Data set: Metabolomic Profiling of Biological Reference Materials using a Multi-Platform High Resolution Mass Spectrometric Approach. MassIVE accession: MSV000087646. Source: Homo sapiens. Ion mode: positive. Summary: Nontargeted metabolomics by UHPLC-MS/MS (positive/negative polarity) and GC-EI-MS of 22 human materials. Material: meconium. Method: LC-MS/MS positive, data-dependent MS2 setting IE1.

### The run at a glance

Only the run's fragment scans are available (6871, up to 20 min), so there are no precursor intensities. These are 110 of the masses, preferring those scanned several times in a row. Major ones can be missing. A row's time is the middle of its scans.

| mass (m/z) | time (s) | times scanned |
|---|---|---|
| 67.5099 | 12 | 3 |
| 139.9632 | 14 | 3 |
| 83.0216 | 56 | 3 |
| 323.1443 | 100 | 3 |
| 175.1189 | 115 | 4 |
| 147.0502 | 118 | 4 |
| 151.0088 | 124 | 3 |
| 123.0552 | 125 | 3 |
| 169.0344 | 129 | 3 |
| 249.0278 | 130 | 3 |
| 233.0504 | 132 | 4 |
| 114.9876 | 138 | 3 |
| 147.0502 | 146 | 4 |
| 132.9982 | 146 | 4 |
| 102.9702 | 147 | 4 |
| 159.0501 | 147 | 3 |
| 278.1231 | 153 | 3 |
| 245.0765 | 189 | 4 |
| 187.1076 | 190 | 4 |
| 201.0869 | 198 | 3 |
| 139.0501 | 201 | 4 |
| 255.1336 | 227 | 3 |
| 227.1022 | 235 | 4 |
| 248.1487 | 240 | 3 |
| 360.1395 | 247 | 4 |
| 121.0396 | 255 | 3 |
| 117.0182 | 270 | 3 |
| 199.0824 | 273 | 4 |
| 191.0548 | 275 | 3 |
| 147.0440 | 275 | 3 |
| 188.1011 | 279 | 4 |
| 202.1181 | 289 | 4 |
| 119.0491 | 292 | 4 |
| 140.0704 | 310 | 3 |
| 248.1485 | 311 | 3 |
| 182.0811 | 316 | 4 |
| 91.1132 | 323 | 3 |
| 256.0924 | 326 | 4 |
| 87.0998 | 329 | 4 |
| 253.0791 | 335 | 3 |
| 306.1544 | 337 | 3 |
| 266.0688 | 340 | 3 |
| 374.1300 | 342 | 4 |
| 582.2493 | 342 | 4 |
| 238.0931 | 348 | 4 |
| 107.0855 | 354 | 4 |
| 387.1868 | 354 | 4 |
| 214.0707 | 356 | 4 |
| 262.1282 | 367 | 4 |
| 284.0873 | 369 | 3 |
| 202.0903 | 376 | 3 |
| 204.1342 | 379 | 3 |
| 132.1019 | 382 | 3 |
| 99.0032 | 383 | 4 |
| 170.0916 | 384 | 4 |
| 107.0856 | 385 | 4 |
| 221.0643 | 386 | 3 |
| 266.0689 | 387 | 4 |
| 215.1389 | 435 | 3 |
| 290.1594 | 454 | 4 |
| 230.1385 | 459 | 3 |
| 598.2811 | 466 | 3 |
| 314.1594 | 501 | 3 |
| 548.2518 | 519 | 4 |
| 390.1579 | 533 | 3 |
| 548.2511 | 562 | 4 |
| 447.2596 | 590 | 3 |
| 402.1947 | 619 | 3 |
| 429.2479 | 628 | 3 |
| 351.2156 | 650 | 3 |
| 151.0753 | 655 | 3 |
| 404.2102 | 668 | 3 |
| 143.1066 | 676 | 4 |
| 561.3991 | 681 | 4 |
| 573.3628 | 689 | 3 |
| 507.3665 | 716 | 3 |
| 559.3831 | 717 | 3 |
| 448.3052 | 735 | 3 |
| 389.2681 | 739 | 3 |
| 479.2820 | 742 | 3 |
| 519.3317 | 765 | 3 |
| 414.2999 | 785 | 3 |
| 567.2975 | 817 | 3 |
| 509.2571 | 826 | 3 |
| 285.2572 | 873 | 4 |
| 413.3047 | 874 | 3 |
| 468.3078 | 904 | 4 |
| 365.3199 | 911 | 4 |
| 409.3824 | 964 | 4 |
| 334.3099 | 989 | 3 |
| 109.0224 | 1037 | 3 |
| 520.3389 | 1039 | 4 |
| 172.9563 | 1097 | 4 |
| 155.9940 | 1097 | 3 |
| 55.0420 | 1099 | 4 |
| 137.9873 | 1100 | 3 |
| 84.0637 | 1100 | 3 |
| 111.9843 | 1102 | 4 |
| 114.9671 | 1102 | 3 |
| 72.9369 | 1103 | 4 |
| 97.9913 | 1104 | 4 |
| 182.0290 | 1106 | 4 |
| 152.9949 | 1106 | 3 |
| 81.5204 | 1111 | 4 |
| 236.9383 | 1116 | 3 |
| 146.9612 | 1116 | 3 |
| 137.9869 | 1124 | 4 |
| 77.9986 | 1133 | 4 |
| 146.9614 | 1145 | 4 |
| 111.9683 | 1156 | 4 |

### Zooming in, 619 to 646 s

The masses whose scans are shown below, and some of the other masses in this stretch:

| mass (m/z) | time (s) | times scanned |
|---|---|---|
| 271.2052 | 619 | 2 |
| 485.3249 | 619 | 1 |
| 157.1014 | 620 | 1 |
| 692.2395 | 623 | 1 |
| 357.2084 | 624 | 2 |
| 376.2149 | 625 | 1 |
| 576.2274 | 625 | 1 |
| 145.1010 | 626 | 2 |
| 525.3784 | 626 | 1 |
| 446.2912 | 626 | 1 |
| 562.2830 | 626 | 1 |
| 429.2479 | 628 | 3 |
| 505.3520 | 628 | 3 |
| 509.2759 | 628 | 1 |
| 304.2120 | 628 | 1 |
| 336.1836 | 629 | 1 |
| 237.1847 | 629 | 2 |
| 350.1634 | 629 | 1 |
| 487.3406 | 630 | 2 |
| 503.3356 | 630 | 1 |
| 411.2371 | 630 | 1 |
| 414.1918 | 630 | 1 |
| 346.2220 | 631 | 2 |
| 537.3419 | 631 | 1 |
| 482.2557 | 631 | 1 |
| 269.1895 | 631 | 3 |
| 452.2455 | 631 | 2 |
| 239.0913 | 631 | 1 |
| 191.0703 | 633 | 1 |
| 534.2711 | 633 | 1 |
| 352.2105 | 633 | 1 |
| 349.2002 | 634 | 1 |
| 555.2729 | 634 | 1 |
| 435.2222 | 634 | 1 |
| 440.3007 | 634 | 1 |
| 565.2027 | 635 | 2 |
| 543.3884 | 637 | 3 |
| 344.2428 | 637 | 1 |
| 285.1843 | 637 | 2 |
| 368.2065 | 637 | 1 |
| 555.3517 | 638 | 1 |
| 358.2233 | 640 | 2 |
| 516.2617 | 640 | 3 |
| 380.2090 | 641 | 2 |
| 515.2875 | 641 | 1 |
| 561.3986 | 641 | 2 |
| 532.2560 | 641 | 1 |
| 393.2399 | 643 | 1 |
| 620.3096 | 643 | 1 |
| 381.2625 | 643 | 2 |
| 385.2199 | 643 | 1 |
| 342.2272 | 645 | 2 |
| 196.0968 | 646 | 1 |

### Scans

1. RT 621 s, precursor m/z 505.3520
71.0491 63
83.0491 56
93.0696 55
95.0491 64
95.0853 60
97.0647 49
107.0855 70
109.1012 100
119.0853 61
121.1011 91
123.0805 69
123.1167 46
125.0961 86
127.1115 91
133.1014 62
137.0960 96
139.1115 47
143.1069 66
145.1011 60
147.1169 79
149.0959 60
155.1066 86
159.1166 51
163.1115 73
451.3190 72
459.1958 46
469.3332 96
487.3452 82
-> Composition C30H49O6+; not identified further.
Annotated peaks:
71.0491 = C4H7O+
83.0491 = C5H7O+
93.0696 = C7H9+
95.0491 = C6H7O+
95.0853 = C7H11+
97.0647 = C6H9O+
107.0855 = C8H11+
109.1012 = C8H13+
119.0853 = C9H11+
121.1011 = C9H13+
123.0805 = C8H11O+
123.1167 = C9H15+
125.0961 = C8H13O+
127.1115 = C8H15O+
133.1014 = C10H13+
137.0960 = C9H13O+
139.1115 = C9H15O+
143.1069 = C8H15O2+
145.1011 = C11H13+
147.1169 = C11H15+
149.0959 = C10H13O+
155.1066 = C9H15O2+
159.1166 = C12H15+
163.1115 = C11H15O+
451.3190 = C30H43O3+

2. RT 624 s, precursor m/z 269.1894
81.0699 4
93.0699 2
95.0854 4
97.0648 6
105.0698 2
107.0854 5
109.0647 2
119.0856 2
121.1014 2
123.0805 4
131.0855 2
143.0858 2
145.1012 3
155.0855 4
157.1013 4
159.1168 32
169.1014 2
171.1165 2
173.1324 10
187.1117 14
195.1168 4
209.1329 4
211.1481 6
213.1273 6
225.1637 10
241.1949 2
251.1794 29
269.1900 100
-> Composition C19H25O+; not identified further.
Annotated peaks:
81.0699 = C6H9+
93.0699 = C7H9+
95.0854 = C7H11+
97.0648 = C6H9O+
105.0698 = C8H9+
107.0854 = C8H11+
109.0647 = C7H9O+
119.0856 = C9H11+
121.1014 = C9H13+
123.0805 = C8H11O+
131.0855 = C10H11+
143.0858 = C11H11+
145.1012 = C11H13+
155.0855 = C12H11+
157.1013 = C12H13+
159.1168 = C12H15+
169.1014 = C13H13+
171.1165 = C13H15+
173.1324 = C13H17+
187.1117 = C13H15O+
195.1168 = C15H15+
209.1329 = C16H17+
211.1481 = C16H19+
213.1273 = C15H17O+
225.1637 = C17H21+
241.1949 = C18H25+
251.1794 = C19H23+
269.1900 = C19H25O+ precursor

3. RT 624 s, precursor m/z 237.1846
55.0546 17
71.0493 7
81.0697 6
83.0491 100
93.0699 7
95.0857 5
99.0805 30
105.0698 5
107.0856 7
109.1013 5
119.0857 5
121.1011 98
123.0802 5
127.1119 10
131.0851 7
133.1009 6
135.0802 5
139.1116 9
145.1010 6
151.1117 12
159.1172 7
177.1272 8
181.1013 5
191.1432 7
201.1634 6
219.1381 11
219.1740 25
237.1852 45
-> Composition C15H25O2+; not identified further.
Annotated peaks:
55.0546 = C4H7+
71.0493 = C4H7O+
81.0697 = C6H9+
83.0491 = C5H7O+
93.0699 = C7H9+
95.0857 = C7H11+
99.0805 = C6H11O+
105.0698 = C8H9+
107.0856 = C8H11+
109.1013 = C8H13+
119.0857 = C9H11+
121.1011 = C9H13+
123.0802 = C8H11O+
127.1119 = C8H15O+
133.1009 = C10H13+
135.0802 = C9H11O+
139.1116 = C9H15O+
151.1117 = C10H15O+
159.1172 = C12H15+
177.1272 = C12H17O+
191.1432 = C13H19O+
201.1634 = C15H21+
219.1740 = C15H23O+
237.1852 = C15H25O2+ precursor

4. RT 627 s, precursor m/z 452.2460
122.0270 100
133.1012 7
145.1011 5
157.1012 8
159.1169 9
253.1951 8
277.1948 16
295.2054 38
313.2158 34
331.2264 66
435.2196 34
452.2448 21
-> Tentative composition C24H38NO5S+.
Annotated peaks:
122.0270 = C3H8NO2S+
133.1012 = C10H13+
145.1011 = C11H13+
157.1012 = C12H13+
159.1169 = C12H15+
253.1951 = C19H25+
277.1948 = C21H25+
295.2054 = C21H27O+
313.2158 = C21H29O2+
331.2264 = C21H31O3+
435.2196 = C24H35O5S+
452.2448 = C24H38NO5S+ precursor

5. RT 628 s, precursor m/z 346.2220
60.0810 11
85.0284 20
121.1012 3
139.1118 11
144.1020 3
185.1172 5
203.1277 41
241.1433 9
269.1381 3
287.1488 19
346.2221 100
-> Level 3: CAR 10:1;O2 | C17H31NO6 | [M+H]+. Only the carbons, unsaturation and extra oxygens of the chain are known.
Annotated peaks:
60.0810 = C3H10N+
85.0284 = C4H5O2+
121.1012 = C9H13+
139.1118 = C9H15O+
144.1020 = C7H14NO2+
185.1172 = C10H17O3+
203.1277 = C10H19O4+
241.1433 = C13H21O4+
269.1381 = C14H21O5+
287.1488 = C14H23O6+
346.2221 = C17H32NO6+ precursor

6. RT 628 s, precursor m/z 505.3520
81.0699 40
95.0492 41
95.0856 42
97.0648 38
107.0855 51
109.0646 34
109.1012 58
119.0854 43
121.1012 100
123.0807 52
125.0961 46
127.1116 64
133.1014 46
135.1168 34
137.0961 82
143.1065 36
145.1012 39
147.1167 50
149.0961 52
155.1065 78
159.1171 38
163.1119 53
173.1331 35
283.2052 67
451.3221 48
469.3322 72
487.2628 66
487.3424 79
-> Composition C30H49O6+; not identified further.
Annotated peaks:
81.0699 = C6H9+
95.0492 = C6H7O+
95.0856 = C7H11+
97.0648 = C6H9O+
107.0855 = C8H11+
109.0646 = C7H9O+
109.1012 = C8H13+
119.0854 = C9H11+
121.1012 = C9H13+
123.0807 = C8H11O+
125.0961 = C8H13O+
127.1116 = C8H15O+
133.1014 = C10H13+
135.1168 = C10H15+
137.0961 = C9H13O+
143.1065 = C8H15O2+
145.1012 = C11H13+
147.1167 = C11H15+
149.0961 = C10H13O+
155.1065 = C9H15O2+
159.1171 = C12H15+
163.1119 = C11H15O+
173.1331 = C13H17+
283.2052 = C20H27O+
451.3221 = C30H43O3+
469.3322 = C30H45O4+
487.3424 = C30H47O5+

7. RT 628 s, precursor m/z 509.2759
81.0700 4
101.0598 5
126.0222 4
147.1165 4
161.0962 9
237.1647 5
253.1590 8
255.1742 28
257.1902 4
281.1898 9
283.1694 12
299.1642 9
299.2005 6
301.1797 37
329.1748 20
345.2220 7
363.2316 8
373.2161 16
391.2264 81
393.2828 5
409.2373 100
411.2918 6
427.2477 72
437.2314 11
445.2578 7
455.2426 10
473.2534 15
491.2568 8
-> C27H41O9+; most likely C27H40O9 as [M+H]+. No structure assigned.
Annotated peaks:
81.0700 = C6H9+
101.0598 = C5H9O2+
147.1165 = C11H15+
161.0962 = C11H13O+
237.1647 = C18H21+
253.1590 = C18H21O+
255.1742 = C18H23O+
257.1902 = C18H25O+
281.1898 = C20H25O+
283.1694 = C19H23O2+
299.1642 = C19H23O3+
299.2005 = C20H27O2+
301.1797 = C19H25O3+
329.1748 = C20H25O4+
345.2220 = C25H29O+
363.2316 = C25H31O2+
373.2161 = C26H29O2+
391.2264 = C26H31O3+
409.2373 = C26H33O4+
427.2477 = C26H35O5+
437.2314 = C27H33O5+
445.2578 = C26H37O6+
455.2426 = C27H35O6+
473.2534 = C27H37O7+

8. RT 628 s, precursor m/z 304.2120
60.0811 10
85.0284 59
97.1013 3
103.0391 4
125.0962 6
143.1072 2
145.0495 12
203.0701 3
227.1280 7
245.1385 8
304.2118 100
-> acylcarnitine; CAR 8:0;O; C15H29NO5; [M+H]+.
Annotated peaks:
60.0811 = C3H10N+
85.0284 = C4H5O2+
97.1013 = C7H13+
103.0391 = C4H7O3+
125.0962 = C8H13O+
143.1072 = C8H15O2+
145.0495 = C6H9O4+
227.1280 = C12H19O4+
245.1385 = C12H21O5+
304.2118 = C15H30NO5+ precursor

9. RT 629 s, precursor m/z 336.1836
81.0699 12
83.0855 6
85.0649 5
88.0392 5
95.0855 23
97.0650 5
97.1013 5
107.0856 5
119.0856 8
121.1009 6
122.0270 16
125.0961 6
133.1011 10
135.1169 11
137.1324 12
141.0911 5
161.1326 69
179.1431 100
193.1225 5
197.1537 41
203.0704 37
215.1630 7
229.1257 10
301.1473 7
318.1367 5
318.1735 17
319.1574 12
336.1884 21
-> C15H30NO5S+; most likely C15H29NO5S as [M+H]+. No structure assigned.
Annotated peaks:
81.0699 = C6H9+
83.0855 = C6H11+
85.0649 = C5H9O+
88.0392 = C3H6NO2+
95.0855 = C7H11+
97.0650 = C6H9O+
97.1013 = C7H13+
107.0856 = C8H11+
119.0856 = C9H11+
121.1009 = C9H13+
122.0270 = C3H8NO2S+
125.0961 = C8H13O+
133.1011 = C10H13+
135.1169 = C10H15+
137.1324 = C10H17+
141.0911 = C8H13O2+
161.1326 = C12H17+
179.1431 = C12H19O+
193.1225 = C12H17O2+
197.1537 = C12H21O2+
229.1257 = C12H21O2S+
301.1473 = C15H25O4S+
318.1735 = C15H28NO4S+
319.1574 = C15H27O5S+

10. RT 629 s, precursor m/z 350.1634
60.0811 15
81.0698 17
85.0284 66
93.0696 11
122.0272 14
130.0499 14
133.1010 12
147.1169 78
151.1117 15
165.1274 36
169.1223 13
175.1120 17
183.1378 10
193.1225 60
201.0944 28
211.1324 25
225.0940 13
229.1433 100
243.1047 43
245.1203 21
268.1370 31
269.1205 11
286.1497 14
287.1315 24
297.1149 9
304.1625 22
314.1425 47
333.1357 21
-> C15H28NO6S+; most likely C15H27NO6S as [M+H]+. No structure assigned. Likely class: Carboxylic acids and derivatives.
Annotated peaks:
60.0811 = C3H10N+
81.0698 = C6H9+
85.0284 = C4H5O2+
93.0696 = C7H9+
122.0272 = C3H8NO2S+
130.0499 = C5H8NO3+
133.1010 = C10H13+
147.1169 = C11H15+
151.1117 = C10H15O+
165.1274 = C11H17O+
169.1223 = C10H17O2+
175.1120 = C12H15O+
183.1378 = C11H19O2+
193.1225 = C12H17O2+
201.0944 = C10H17O2S+
211.1324 = C12H19O3+
225.0940 = C12H17O2S+
229.1433 = C12H21O4+
243.1047 = C12H19O3S+
245.1203 = C12H21O3S+
268.1370 = C14H22NO2S+
269.1205 = C14H21O3S+
287.1315 = C14H23O4S+
297.1149 = C15H21O4S+
314.1425 = C15H24NO4S+
333.1357 = C15H25O6S+
Possible structures for C15H27NO6S [M+H]+ (probability):
NC(CSC(CCCCCCCCC(=O)O)CC(=O)O)C(=O)O (in silico) (10%)
not listed (90%)

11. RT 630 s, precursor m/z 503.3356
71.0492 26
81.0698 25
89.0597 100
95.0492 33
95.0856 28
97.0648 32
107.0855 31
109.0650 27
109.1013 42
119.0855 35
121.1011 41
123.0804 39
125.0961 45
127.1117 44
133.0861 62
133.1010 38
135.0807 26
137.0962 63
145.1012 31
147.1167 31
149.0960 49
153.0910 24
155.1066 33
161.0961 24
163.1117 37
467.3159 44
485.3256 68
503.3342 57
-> Composition C30H47O6+; not identified further.
Annotated peaks:
71.0492 = C4H7O+
81.0698 = C6H9+
95.0492 = C6H7O+
95.0856 = C7H11+
97.0648 = C6H9O+
107.0855 = C8H11+
109.0650 = C7H9O+
109.1013 = C8H13+
119.0855 = C9H11+
121.1011 = C9H13+
123.0804 = C8H11O+
125.0961 = C8H13O+
127.1117 = C8H15O+
133.1010 = C10H13+
135.0807 = C9H11O+
137.0962 = C9H13O+
145.1012 = C11H13+
147.1167 = C11H15+
149.0960 = C10H13O+
153.0910 = C9H13O2+
155.1066 = C9H15O2+
161.0961 = C11H13O+
163.1117 = C11H15O+
467.3159 = C30H43O4+
485.3256 = C30H45O5+
503.3342 = C30H47O6+ precursor

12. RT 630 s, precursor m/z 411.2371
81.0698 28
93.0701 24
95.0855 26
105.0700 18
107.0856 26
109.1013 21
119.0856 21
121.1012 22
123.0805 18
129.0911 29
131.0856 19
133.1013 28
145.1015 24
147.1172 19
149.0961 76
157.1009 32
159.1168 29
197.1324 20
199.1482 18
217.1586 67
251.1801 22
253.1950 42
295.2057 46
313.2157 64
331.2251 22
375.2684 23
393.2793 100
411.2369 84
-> Tentative composition C22H35O7+.
Annotated peaks:
81.0698 = C6H9+
93.0701 = C7H9+
95.0855 = C7H11+
105.0700 = C8H9+
107.0856 = C8H11+
109.1013 = C8H13+
119.0856 = C9H11+
121.1012 = C9H13+
123.0805 = C8H11O+
129.0911 = C7H13O2+
131.0856 = C10H11+
133.1013 = C10H13+
145.1015 = C11H13+
147.1172 = C11H15+
149.0961 = C10H13O+
157.1009 = C12H13+
159.1168 = C12H15+
197.1324 = C15H17+
199.1482 = C15H19+
217.1586 = C15H21O+
251.1801 = C19H23+
253.1950 = C19H25+
295.2057 = C21H27O+
313.2157 = C21H29O2+
411.2369 = C22H35O7+ precursor

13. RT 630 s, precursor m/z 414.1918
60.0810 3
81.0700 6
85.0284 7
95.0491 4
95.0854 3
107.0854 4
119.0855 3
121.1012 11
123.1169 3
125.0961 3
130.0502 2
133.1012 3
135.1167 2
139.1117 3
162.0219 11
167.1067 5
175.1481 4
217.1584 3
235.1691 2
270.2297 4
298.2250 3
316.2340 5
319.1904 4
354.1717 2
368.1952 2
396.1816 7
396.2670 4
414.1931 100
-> Mass differences fit H2O to 396.1816, C2H4O2 to 354.1717. By mass alone: 139.1117 C9H15O+, 135.1167 C10H15+, 133.1012 C10H13+, 130.0502 C5H8NO3+, 125.0961 C8H13O+, 123.1169 C9H15+, 121.1012 C9H13+, 119.0855 C9H11+, 107.0854 C8H11+, 95.0854 C7H11+, 95.0491 C6H7O+, 85.0284 C4H5O2+, 81.0700 C6H9+, 60.0810 C3H10N+.

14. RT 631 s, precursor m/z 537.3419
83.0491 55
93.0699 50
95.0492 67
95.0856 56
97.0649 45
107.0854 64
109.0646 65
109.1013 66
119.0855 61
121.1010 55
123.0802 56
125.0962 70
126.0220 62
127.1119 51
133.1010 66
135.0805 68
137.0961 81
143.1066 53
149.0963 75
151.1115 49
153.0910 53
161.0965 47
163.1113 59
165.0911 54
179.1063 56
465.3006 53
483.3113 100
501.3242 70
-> Composition C30H49O8+; not identified further.
Annotated peaks:
83.0491 = C5H7O+
93.0699 = C7H9+
95.0492 = C6H7O+
95.0856 = C7H11+
97.0649 = C6H9O+
107.0854 = C8H11+
109.0646 = C7H9O+
109.1013 = C8H13+
119.0855 = C9H11+
121.1010 = C9H13+
123.0802 = C8H11O+
125.0962 = C8H13O+
127.1119 = C8H15O+
133.1010 = C10H13+
135.0805 = C9H11O+
137.0961 = C9H13O+
143.1066 = C8H15O2+
149.0963 = C10H13O+
151.1115 = C10H15O+
153.0910 = C9H13O2+
161.0965 = C11H13O+
163.1113 = C11H15O+
165.0911 = C10H13O2+
179.1063 = C11H15O2+
465.3006 = C30H41O4+
483.3113 = C30H43O5+

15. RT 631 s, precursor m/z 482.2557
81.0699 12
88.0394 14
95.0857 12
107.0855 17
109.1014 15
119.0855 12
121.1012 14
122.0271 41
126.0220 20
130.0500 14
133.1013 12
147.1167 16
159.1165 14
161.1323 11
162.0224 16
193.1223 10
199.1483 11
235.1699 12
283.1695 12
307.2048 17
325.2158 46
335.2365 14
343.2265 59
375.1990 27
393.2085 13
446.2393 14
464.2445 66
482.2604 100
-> Mass differences fit H2O to 464.2445. By mass alone: 161.1323 C12H17+, 159.1165 C12H15+, 147.1167 C11H15+, 133.1013 C10H13+, 130.0500 C5H8NO3+, 121.1012 C9H13+, 119.0855 C9H11+, 109.1014 C8H13+, 107.0855 C8H11+, 95.0857 C7H11+, 88.0394 C3H6NO2+, 81.0699 C6H9+.

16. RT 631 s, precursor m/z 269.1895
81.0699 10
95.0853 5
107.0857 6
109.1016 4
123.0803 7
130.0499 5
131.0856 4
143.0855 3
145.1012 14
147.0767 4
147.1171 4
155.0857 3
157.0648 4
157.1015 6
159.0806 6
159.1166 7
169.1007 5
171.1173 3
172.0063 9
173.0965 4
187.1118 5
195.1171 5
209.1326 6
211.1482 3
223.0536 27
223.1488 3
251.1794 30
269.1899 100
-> Composition C19H25O+; not identified further.
Annotated peaks:
81.0699 = C6H9+
95.0853 = C7H11+
107.0857 = C8H11+
109.1016 = C8H13+
123.0803 = C8H11O+
131.0856 = C10H11+
143.0855 = C11H11+
145.1012 = C11H13+
147.1171 = C11H15+
155.0857 = C12H11+
157.0648 = C11H9O+
157.1015 = C12H13+
159.0806 = C11H11O+
159.1166 = C12H15+
169.1007 = C13H13+
171.1173 = C13H15+
173.0965 = C12H13O+
187.1118 = C13H15O+
195.1171 = C15H15+
209.1326 = C16H17+
211.1482 = C16H19+
223.1488 = C17H19+
251.1794 = C19H23+
269.1899 = C19H25O+ precursor
Possible structures (probability):
CC12CCC(O)CC1=CCC1=C2CCC2(C)C(=O)CCC12 as [M+H-H2O]+ (14%)
CC12CCC3C(C=CC4=CC=CCC43C)C1CCC2=O as [M+H]+ (13%)
not listed (73%)

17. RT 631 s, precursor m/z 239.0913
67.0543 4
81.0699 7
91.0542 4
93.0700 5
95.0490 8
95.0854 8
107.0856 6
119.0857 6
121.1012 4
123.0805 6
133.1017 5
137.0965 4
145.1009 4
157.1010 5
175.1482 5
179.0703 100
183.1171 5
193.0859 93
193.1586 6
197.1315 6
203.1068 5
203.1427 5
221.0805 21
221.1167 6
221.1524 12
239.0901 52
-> C12H15O5+; most likely C12H14O5 as [M+H]+. No structure assigned.
Annotated peaks:
67.0543 = C5H7+
81.0699 = C6H9+
91.0542 = C7H7+
93.0700 = C7H9+
95.0490 = C6H7O+
95.0854 = C7H11+
107.0856 = C8H11+
119.0857 = C9H11+
121.1012 = C9H13+
123.0805 = C8H11O+
133.1017 = C10H13+
137.0965 = C9H13O+
179.0703 = C10H11O3+
193.0859 = C11H13O3+
221.0805 = C12H13O4+
239.0901 = C12H15O5+ precursor
Possible structures for C12H14O5 [M+H]+ (probability):
3,4-dimethyl-5-carboxyethyl-2-furanacrylic acid, Cc1c(C=CC(=O)O)oc(CCC(=O)O)c1C (5%)
3-(4-methoxyphenyl)pentanedioic acid, COc1ccc(C(CC(=O)O)CC(=O)O)cc1 (5%)
3-carboxy-4-methyl-5-propylene-2-furanpropanoic acid, CC=Cc1oc(CCC(=O)O)c(C(=O)O)c1C (4%)
not listed (86%)

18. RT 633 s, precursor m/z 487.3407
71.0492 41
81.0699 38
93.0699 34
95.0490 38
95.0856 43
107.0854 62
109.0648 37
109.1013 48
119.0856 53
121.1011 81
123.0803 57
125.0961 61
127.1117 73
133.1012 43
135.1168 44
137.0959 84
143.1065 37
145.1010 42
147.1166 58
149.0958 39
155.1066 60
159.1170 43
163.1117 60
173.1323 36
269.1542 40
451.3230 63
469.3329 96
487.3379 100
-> Composition C30H47O5+; not identified further.
Annotated peaks:
71.0492 = C4H7O+
81.0699 = C6H9+
93.0699 = C7H9+
95.0490 = C6H7O+
95.0856 = C7H11+
107.0854 = C8H11+
109.0648 = C7H9O+
109.1013 = C8H13+
119.0856 = C9H11+
121.1011 = C9H13+
123.0803 = C8H11O+
125.0961 = C8H13O+
127.1117 = C8H15O+
133.1012 = C10H13+
135.1168 = C10H15+
137.0959 = C9H13O+
143.1065 = C8H15O2+
145.1010 = C11H13+
147.1166 = C11H15+
149.0958 = C10H13O+
155.1066 = C9H15O2+
159.1170 = C12H15+
163.1117 = C11H15O+
173.1323 = C13H17+
269.1542 = C18H21O2+
469.3329 = C30H45O4+
487.3379 = C30H47O5+ precursor

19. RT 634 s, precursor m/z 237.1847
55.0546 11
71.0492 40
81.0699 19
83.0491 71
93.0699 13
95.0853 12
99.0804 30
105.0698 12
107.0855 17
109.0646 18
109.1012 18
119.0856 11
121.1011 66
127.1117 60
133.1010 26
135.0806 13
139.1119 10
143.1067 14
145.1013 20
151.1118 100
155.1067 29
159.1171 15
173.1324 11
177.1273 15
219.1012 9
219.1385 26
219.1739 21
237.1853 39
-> Composition C15H25O2+; not identified further.
Annotated peaks:
55.0546 = C4H7+
71.0492 = C4H7O+
81.0699 = C6H9+
83.0491 = C5H7O+
93.0699 = C7H9+
95.0853 = C7H11+
99.0804 = C6H11O+
105.0698 = C8H9+
107.0855 = C8H11+
109.0646 = C7H9O+
109.1012 = C8H13+
119.0856 = C9H11+
121.1011 = C9H13+
127.1117 = C8H15O+
133.1010 = C10H13+
135.0806 = C9H11O+
139.1119 = C9H15O+
143.1067 = C8H15O2+
151.1118 = C10H15O+
155.1067 = C9H15O2+
159.1171 = C12H15+
173.1324 = C13H17+
177.1273 = C12H17O+
219.1739 = C15H23O+
237.1853 = C15H25O2+ precursor

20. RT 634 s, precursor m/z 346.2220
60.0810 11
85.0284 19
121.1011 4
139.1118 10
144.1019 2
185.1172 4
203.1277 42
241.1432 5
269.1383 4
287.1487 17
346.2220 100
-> Lipid: CAR 10:1;O2 (C17H31NO6, [M+H]+).
Annotated peaks:
60.0810 = C3H10N+
85.0284 = C4H5O2+
121.1011 = C9H13+
139.1118 = C9H15O+
144.1019 = C7H14NO2+
185.1172 = C10H17O3+
203.1277 = C10H19O4+
241.1432 = C13H21O4+
269.1383 = C14H21O5+
287.1487 = C14H23O6+
346.2220 = C17H32NO6+ precursor

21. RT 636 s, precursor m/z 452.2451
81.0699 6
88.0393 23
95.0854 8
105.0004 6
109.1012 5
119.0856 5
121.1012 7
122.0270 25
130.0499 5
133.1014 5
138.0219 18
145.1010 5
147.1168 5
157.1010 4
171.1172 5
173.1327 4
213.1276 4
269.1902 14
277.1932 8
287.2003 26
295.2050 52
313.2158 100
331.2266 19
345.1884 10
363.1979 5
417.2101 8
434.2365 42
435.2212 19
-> Tentative composition C24H38NO5S+.
Annotated peaks:
81.0699 = C6H9+
88.0393 = C3H6NO2+
95.0854 = C7H11+
105.0004 = C3H5O2S+
109.1012 = C8H13+
119.0856 = C9H11+
121.1012 = C9H13+
122.0270 = C3H8NO2S+
130.0499 = C5H8NO3+
133.1014 = C10H13+
138.0219 = C3H8NO3S+
145.1010 = C11H13+
147.1168 = C11H15+
157.1010 = C12H13+
171.1172 = C13H15+
173.1327 = C13H17+
213.1276 = C15H17O+
269.1902 = C19H25O+
287.2003 = C19H27O2+
295.2050 = C21H27O+
313.2158 = C21H29O2+
331.2266 = C21H31O3+
345.1884 = C21H29O2S+
363.1979 = C21H31O3S+
417.2101 = C24H33O4S+
434.2365 = C24H36NO4S+
435.2212 = C24H35O5S+
Possible structures for C24H37NO5S [M+H]+ (probability):
CC12CCC(O)CC1=CCC1C2CCC2(C)C1CC(SCC(N)C(=O)O)C2C(=O)CO (in silico) (10%)
not listed (90%)

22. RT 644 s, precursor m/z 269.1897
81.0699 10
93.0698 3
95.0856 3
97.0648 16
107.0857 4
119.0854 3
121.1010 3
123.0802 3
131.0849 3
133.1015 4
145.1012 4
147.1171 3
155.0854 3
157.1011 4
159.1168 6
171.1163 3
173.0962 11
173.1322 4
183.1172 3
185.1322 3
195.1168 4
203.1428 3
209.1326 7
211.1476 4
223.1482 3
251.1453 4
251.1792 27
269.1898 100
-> Composition C19H25O+; not identified further.
Annotated peaks:
81.0699 = C6H9+
93.0698 = C7H9+
95.0856 = C7H11+
97.0648 = C6H9O+
107.0857 = C8H11+
119.0854 = C9H11+
121.1010 = C9H13+
123.0802 = C8H11O+
131.0849 = C10H11+
133.1015 = C10H13+
145.1012 = C11H13+
147.1171 = C11H15+
155.0854 = C12H11+
157.1011 = C12H13+
159.1168 = C12H15+
171.1163 = C13H15+
173.0962 = C12H13O+
173.1322 = C13H17+
183.1172 = C14H15+
185.1322 = C14H17+
195.1168 = C15H15+
203.1428 = C14H19O+
209.1326 = C16H17+
211.1476 = C16H19+
223.1482 = C17H19+
251.1792 = C19H23+
269.1898 = C19H25O+ precursor

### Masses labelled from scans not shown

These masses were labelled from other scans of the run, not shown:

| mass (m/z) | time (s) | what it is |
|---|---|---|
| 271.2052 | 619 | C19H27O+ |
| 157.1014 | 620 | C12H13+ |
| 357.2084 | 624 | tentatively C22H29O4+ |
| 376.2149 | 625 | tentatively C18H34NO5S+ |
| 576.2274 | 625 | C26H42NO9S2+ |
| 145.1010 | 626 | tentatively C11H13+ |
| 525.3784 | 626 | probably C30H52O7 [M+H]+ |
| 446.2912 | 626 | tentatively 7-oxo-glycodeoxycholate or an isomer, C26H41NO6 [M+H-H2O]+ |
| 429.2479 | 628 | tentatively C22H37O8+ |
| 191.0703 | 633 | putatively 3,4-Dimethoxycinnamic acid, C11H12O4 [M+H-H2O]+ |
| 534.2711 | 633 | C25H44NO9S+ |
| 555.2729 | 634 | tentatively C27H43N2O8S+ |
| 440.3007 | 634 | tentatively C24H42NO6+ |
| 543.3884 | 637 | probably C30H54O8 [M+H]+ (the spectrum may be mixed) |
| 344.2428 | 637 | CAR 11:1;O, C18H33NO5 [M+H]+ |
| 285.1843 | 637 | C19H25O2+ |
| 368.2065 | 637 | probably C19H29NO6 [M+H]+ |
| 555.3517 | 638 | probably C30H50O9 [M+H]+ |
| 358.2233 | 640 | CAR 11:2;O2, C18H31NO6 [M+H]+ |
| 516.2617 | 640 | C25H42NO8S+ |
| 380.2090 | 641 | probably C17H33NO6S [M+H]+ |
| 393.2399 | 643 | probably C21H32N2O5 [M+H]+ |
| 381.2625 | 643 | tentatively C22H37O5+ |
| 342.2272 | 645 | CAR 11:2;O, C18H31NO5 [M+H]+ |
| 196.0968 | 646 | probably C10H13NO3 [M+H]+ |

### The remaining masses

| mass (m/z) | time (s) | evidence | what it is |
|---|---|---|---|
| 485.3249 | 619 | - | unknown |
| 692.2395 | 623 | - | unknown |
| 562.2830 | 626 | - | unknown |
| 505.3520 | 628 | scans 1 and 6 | C30H49O6+ |
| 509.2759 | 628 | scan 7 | probably C27H40O9 [M+H]+ |
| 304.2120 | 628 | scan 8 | CAR 8:0;O, C15H29NO5 [M+H]+ |
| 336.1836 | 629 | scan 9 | probably C15H29NO5S [M+H]+ |
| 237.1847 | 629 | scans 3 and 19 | C15H25O2+ |
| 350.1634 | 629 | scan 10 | probably C15H27NO6S [M+H]+ |
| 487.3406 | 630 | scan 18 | C30H47O5+ |
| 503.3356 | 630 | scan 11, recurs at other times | C30H47O6+ (perhaps background, or a peak's tail) |
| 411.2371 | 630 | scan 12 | tentatively C22H35O7+ |
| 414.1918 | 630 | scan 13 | unknown |
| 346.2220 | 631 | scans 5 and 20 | CAR 10:1;O2, C17H31NO6 [M+H]+ |
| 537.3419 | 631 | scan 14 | C30H49O8+ |
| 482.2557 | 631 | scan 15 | unknown |
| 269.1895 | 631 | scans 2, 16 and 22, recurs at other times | C19H25O+ (perhaps background, or a peak's tail) |
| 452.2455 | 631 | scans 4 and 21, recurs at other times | tentatively C24H38NO5S+ (perhaps background, or a peak's tail) |
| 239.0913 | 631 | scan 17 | probably C12H14O5 [M+H]+ |
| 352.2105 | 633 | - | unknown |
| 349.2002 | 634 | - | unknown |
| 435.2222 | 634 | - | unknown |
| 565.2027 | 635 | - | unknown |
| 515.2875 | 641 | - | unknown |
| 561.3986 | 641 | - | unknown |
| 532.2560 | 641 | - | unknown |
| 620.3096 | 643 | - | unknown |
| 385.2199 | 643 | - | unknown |